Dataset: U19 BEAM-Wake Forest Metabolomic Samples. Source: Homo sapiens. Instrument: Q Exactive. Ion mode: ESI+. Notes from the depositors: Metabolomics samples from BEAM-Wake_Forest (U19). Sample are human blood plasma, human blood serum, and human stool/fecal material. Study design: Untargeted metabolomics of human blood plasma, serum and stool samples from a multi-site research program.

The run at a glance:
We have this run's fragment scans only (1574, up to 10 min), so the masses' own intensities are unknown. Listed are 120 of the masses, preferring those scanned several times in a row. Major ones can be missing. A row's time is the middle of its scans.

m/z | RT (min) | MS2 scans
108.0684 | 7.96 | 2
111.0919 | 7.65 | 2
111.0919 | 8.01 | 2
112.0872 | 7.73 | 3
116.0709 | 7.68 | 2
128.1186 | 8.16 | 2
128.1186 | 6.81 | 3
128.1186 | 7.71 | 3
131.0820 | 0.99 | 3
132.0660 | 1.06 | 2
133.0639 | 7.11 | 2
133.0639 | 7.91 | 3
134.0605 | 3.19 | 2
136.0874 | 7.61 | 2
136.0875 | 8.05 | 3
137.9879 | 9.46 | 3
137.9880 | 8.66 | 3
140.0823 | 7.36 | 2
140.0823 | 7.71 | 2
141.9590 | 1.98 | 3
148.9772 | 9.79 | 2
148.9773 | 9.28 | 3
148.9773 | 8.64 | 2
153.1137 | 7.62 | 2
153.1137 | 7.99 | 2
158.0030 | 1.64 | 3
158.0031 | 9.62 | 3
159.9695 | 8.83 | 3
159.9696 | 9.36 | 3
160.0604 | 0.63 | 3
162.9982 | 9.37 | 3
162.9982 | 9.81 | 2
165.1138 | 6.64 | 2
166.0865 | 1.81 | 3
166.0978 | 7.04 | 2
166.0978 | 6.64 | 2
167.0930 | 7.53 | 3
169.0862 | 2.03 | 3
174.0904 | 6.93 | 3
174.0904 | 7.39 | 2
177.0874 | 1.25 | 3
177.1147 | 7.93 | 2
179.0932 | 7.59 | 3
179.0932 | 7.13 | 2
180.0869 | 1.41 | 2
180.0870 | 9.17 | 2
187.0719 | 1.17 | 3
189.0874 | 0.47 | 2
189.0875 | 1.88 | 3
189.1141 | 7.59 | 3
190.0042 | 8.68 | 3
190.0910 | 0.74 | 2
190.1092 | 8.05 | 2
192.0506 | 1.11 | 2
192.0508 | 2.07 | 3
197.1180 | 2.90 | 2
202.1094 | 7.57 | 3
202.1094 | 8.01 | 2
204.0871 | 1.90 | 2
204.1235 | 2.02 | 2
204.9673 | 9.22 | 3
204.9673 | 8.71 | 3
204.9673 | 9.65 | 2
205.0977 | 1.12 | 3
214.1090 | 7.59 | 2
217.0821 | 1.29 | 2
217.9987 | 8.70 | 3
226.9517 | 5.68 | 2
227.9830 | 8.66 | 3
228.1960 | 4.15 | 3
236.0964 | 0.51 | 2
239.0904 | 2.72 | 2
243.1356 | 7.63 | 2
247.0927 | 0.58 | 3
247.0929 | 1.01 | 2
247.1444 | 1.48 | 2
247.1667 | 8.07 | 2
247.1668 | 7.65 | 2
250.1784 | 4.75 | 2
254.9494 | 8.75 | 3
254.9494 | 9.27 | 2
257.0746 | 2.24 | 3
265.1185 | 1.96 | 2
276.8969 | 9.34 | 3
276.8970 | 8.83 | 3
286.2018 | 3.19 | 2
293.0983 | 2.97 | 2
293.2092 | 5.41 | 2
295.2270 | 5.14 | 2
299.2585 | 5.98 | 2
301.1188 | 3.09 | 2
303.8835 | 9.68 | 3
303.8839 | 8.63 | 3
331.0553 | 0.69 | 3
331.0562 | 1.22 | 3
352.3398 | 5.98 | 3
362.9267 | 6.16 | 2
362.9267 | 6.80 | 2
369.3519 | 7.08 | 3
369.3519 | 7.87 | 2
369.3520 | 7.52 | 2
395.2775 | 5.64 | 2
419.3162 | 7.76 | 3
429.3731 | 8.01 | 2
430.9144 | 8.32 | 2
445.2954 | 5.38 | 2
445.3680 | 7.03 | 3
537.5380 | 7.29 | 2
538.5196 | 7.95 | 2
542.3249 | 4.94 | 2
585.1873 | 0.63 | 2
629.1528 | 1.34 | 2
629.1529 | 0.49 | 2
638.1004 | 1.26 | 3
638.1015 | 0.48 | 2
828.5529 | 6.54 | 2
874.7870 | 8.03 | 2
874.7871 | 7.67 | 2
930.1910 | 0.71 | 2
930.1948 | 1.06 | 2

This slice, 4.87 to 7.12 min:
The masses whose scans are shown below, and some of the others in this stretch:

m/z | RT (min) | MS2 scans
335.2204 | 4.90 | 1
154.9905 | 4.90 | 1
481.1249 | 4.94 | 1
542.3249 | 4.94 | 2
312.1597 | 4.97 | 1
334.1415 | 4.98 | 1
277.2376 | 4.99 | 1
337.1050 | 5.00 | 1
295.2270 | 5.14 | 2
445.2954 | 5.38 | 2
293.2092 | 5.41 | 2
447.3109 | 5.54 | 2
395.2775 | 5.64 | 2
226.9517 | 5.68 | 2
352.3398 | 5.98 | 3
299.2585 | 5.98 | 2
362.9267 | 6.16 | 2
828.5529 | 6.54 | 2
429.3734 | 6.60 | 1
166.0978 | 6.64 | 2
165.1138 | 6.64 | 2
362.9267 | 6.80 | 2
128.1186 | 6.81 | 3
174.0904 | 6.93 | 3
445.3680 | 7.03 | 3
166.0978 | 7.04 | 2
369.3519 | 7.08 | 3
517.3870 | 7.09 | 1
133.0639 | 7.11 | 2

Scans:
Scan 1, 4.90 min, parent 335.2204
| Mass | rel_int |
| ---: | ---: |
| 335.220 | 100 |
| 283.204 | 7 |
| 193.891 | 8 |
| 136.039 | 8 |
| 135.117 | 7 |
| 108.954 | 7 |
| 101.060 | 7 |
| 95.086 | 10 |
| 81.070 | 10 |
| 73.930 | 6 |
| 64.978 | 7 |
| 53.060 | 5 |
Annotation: The ion is C18H32NaO4+. A better scan would help confirm this.

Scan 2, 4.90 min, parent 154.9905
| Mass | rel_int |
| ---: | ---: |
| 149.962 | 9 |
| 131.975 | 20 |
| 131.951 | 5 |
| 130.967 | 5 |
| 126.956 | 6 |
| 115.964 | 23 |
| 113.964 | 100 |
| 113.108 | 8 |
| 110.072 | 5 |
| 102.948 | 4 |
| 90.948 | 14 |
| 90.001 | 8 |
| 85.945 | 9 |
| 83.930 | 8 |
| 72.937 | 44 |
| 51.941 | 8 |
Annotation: Reads as inorganic or metal-containing ion. (p = 0.80)

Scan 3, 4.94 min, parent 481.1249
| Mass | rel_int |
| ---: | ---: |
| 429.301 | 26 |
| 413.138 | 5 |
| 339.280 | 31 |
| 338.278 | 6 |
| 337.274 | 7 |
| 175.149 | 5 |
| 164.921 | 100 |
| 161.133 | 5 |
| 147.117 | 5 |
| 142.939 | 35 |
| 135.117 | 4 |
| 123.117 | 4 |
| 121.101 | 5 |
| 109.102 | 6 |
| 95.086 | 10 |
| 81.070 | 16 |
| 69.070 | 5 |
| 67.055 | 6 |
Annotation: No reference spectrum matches. No confident formula. Low-mass fragments fit 147.117 C11H15+, 121.101 C9H13+, 109.102 C8H13+, 95.086 C7H11+, 81.070 C6H9+, 69.070 C5H9+, 67.055 C5H7+.

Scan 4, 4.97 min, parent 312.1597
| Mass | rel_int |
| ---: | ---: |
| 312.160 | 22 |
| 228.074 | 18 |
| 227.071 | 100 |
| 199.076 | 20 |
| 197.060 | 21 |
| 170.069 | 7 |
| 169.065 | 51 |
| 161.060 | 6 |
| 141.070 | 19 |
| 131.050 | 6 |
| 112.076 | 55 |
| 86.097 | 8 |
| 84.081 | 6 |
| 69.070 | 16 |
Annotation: Likely Piperettine, O=C(C=CC=CC=Cc1ccc2c(c1)OCO2)N1CCCCC1 (C19H21NO3, [M+H]+). (p = 0.72).
Peak assignments: 312.160: C19H22NO3+ (precursor) | 227.071: C14H11O3+ (piece *C(=O)C=CC=CC=Cc1ccc2c(c1)OCO2) | 199.076: C13H11O2+ (piece *C=CC=CC=Cc1ccc2c(c1)OCO2) | 197.060: C13H9O2+ (loss of C6H13NO) | 169.065: C12H9O+ (loss of C7H13NO2) | 161.060: C10H9O2+ (loss of C9H13NO) | 141.070: C11H9+ (loss of C8H13NO3) | 131.050: C9H7O+ (loss of C10H15NO2) | 112.076: C6H10NO+ (piece *C(=O)N1CCCCC1) | 86.097: C5H12N+ (piece *N1CCCCC1) | 84.081: C5H10N+ tetrahydropyridinium (piperidine type) | 69.070: C5H9+
Possible structures for C19H21NO3 [M+H]+ (probability): Piperettine, O=C(C=CC=CC=Cc1ccc2c(c1)OCO2)N1CCCCC1 0.72 | other 0.28

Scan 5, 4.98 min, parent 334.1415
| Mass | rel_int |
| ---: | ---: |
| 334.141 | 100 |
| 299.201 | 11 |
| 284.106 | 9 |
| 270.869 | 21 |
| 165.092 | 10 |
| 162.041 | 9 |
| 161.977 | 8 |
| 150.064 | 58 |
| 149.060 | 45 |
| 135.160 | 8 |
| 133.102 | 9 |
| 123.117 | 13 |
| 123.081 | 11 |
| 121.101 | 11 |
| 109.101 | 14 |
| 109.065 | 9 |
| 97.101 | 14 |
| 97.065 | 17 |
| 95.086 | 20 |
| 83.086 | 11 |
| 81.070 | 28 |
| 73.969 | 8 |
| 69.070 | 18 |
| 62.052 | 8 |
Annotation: Comes out with scan 4, and the two masses fit one molecule, C19H21NO3, as [M+H]+ there and [M+Na]+ here. The ion is then C19H21NNaO3+.
Peak assignments: 334.141: C19H21NNaO3+ (precursor) | 165.092: C10H13O2+ (loss of C9H8NNaO) | 149.060: C9H9O2+ (loss of C10H12NNaO) | 133.102: C10H13+ | 123.117: C9H15+ | 123.081: C8H11O+ | 121.101: C9H13+ | 109.101: C8H13+ | 109.065: C7H9O+ | 97.101: C7H13+ | 97.065: C6H9O+ | 95.086: C7H11+ | 83.086: C6H11+ | 81.070: C6H9+ | 69.070: C5H9+

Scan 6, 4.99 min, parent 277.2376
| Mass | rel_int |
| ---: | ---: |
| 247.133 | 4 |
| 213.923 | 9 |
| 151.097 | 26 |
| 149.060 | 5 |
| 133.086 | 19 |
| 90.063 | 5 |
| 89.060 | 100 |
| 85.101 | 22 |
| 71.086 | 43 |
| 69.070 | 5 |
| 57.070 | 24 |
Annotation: Tentatively 2-[2-(2-nonoxyethoxy)ethoxy]ethanol, CCCCCCCCCOCCOCCOCCO (C15H32O4, [M+H]+). (p = 0.66).
Peak assignments: 151.097: C6H15O4+ (loss of C9H18) | 85.101: C6H13+ (loss of C9H20O4) | 71.086: C5H11+ | 69.070: C5H9+ | 57.070: C4H9+
Possible structures for C15H32O4 [M+H]+ (probability): 2-[2-(2-nonoxyethoxy)ethoxy]ethanol, CCCCCCCCCOCCOCCOCCO 0.66 | other 0.34

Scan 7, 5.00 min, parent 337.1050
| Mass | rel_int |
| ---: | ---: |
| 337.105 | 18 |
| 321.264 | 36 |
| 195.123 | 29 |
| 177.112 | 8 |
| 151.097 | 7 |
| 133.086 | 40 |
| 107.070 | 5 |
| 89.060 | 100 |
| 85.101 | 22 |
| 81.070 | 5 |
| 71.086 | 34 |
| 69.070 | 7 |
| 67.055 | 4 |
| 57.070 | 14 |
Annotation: Best ion formula, uncertain: C18H18NaO5+. Another ion of the same compound would help confirm this. (p = 0.84).
Peak assignments: 337.105: C18H18NaO5+ (precursor) | 107.070: C4H11O3+ | 85.101: C6H13+ | 81.070: C6H9+ | 71.086: C5H11+ | 69.070: C5H9+ | 67.055: C5H7+ | 57.070: C4H9+

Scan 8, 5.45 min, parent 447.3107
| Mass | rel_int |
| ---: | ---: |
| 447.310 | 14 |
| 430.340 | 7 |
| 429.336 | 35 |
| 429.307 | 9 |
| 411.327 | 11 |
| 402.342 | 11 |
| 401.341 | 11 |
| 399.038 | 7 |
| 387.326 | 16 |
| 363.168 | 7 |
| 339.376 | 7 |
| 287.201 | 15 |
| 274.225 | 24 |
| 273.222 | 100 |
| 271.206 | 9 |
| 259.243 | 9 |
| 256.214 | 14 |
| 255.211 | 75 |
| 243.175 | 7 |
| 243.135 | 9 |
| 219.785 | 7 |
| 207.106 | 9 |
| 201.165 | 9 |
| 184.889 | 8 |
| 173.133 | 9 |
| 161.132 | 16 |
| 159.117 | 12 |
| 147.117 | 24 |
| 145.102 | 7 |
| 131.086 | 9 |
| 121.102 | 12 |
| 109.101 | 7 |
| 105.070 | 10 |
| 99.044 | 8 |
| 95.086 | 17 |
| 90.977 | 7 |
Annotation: Likely formula C27H42O5 ([M+H]+, ion C27H43O5+). (p = 0.77).
Peak assignments: 447.310: C27H43O5+ (precursor) | 287.201: C19H27O2+ (loss of C8H16O3) | 273.222: C19H29O+ (loss of C8H14O4) | 271.206: C19H27O+ (loss of C8H16O4) | 259.243: C19H31+ (loss of C8H12O5) | 255.211: C19H27+ (loss of C8H16O5) | 243.175: C17H23O+ | 201.165: C15H21+ | 173.133: C13H17+ | 161.132: C12H17+ | 159.117: C12H15+ | 147.117: C11H15+ | 145.102: C11H13+ | 131.086: C10H11+ | 121.102: C9H13+ | 109.101: C8H13+ | 105.070: C8H9+ | 99.044: C5H7O2+ | 95.086: C7H11+
Possible structures for C27H42O5 [M+H]+ (probability): CC1COC2(OC3CC4C5CCC6CC(O)CCC6(C)C5CCC4(C)C3C2C)C(O)C1=O 0.09 | CC1C2C(CC3C4CCC5CC(O)CCC5(C)C4CCC32C)OC12CCC(C(=O)O)CO2 (in silico) 0.04 | other 0.87

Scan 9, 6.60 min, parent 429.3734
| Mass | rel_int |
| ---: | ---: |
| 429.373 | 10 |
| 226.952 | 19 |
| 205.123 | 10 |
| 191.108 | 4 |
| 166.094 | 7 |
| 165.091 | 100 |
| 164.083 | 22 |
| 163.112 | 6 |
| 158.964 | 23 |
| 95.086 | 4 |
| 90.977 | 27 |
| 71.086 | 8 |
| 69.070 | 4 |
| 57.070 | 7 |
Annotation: Likely formula C29H48O2 ([M+H]+, ion C29H49O2+). (p = 0.77). Class: Prenol lipids.
Peak assignments: 429.373: C29H49O2+ (precursor) | 205.123: C13H17O2+ | 191.108: C12H15O2+ | 165.091: C10H13O2+ | 164.083: C10H12O2+• | 163.112: C11H15O+ | 95.086: C7H11+ | 71.086: C5H11+ | 69.070: C5H9+ | 57.070: C4H9+
Possible structures (probability): Cc1c(C)c2c(c(C)c1O)CCC(C)(C=CCC(C)CCCC(C)CCCC(C)C)O2 as [M+H]+ 0.13 | Cc1c(C)c2c(c(C)c1O)CCC(C)(CCCC(C)CCCC(C)CCCC(C)(C)O)O2 as [M+H-H2O]+ 0.07 | 13-hydroxy-alpha-tocopherol, Cc1c(C)c2c(c(C)c1O)CCC(C)(CCCC(C)CCCC(C)CCCC(C)CO)O2 as [M+H-H2O]+ 0.04 | other 0.76

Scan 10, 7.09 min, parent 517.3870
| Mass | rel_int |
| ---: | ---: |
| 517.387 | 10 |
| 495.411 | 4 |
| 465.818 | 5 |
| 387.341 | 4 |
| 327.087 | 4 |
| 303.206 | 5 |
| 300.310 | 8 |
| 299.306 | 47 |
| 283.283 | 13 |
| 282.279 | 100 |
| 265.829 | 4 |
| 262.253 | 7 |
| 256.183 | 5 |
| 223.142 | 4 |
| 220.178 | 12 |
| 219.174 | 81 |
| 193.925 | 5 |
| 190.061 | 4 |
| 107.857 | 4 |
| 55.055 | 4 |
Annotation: Best ion formula, uncertain: C30H54NaO5+. Another ion of the same compound would help confirm this. Some main peaks are unassigned, so the spectrum may be mixed.

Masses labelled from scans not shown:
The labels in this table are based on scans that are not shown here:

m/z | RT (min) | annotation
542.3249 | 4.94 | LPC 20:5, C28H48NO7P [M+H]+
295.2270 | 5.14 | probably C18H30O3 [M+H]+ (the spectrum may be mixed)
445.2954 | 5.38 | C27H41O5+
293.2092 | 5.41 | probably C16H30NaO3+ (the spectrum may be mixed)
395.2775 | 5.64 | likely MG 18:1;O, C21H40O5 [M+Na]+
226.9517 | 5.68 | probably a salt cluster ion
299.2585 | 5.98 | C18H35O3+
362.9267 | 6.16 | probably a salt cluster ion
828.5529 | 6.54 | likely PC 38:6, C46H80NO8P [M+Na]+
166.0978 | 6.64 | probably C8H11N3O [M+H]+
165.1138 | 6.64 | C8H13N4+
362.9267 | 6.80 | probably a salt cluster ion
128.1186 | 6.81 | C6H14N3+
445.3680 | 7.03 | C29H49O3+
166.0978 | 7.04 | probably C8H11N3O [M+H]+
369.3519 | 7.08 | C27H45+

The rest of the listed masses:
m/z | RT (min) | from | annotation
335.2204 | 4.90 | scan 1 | probably C18H32NaO4+
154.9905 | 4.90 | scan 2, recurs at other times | probably an inorganic or metal-containing ion (perhaps background, or a peak's tail)
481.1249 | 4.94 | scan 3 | no label
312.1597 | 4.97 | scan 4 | likely Piperettine, C19H21NO3 [M+H]+
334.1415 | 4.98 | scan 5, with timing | probably [M+Na]+ of the molecule that gives 312.1597 (likely Piperettine)
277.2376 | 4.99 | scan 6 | tentatively 2-[2-(2-nonoxyethoxy)ethoxy]ethanol, C15H32O4 [M+H]+, usually a lab contaminant
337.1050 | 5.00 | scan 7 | tentatively C18H18NaO5+
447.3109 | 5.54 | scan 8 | probably C27H42O5 [M+H]+
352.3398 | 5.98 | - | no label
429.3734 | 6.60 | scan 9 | probably C29H48O2 [M+H]+
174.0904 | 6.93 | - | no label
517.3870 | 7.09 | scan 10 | tentatively C30H54NaO5+ (the spectrum may be mixed)
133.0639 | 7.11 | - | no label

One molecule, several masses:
- At 4.97 min, 2 masses probably come from one molecule, likely Piperettine (C19H21NO3): 312.1597 [M+H]+ and 334.1415 [M+Na]+.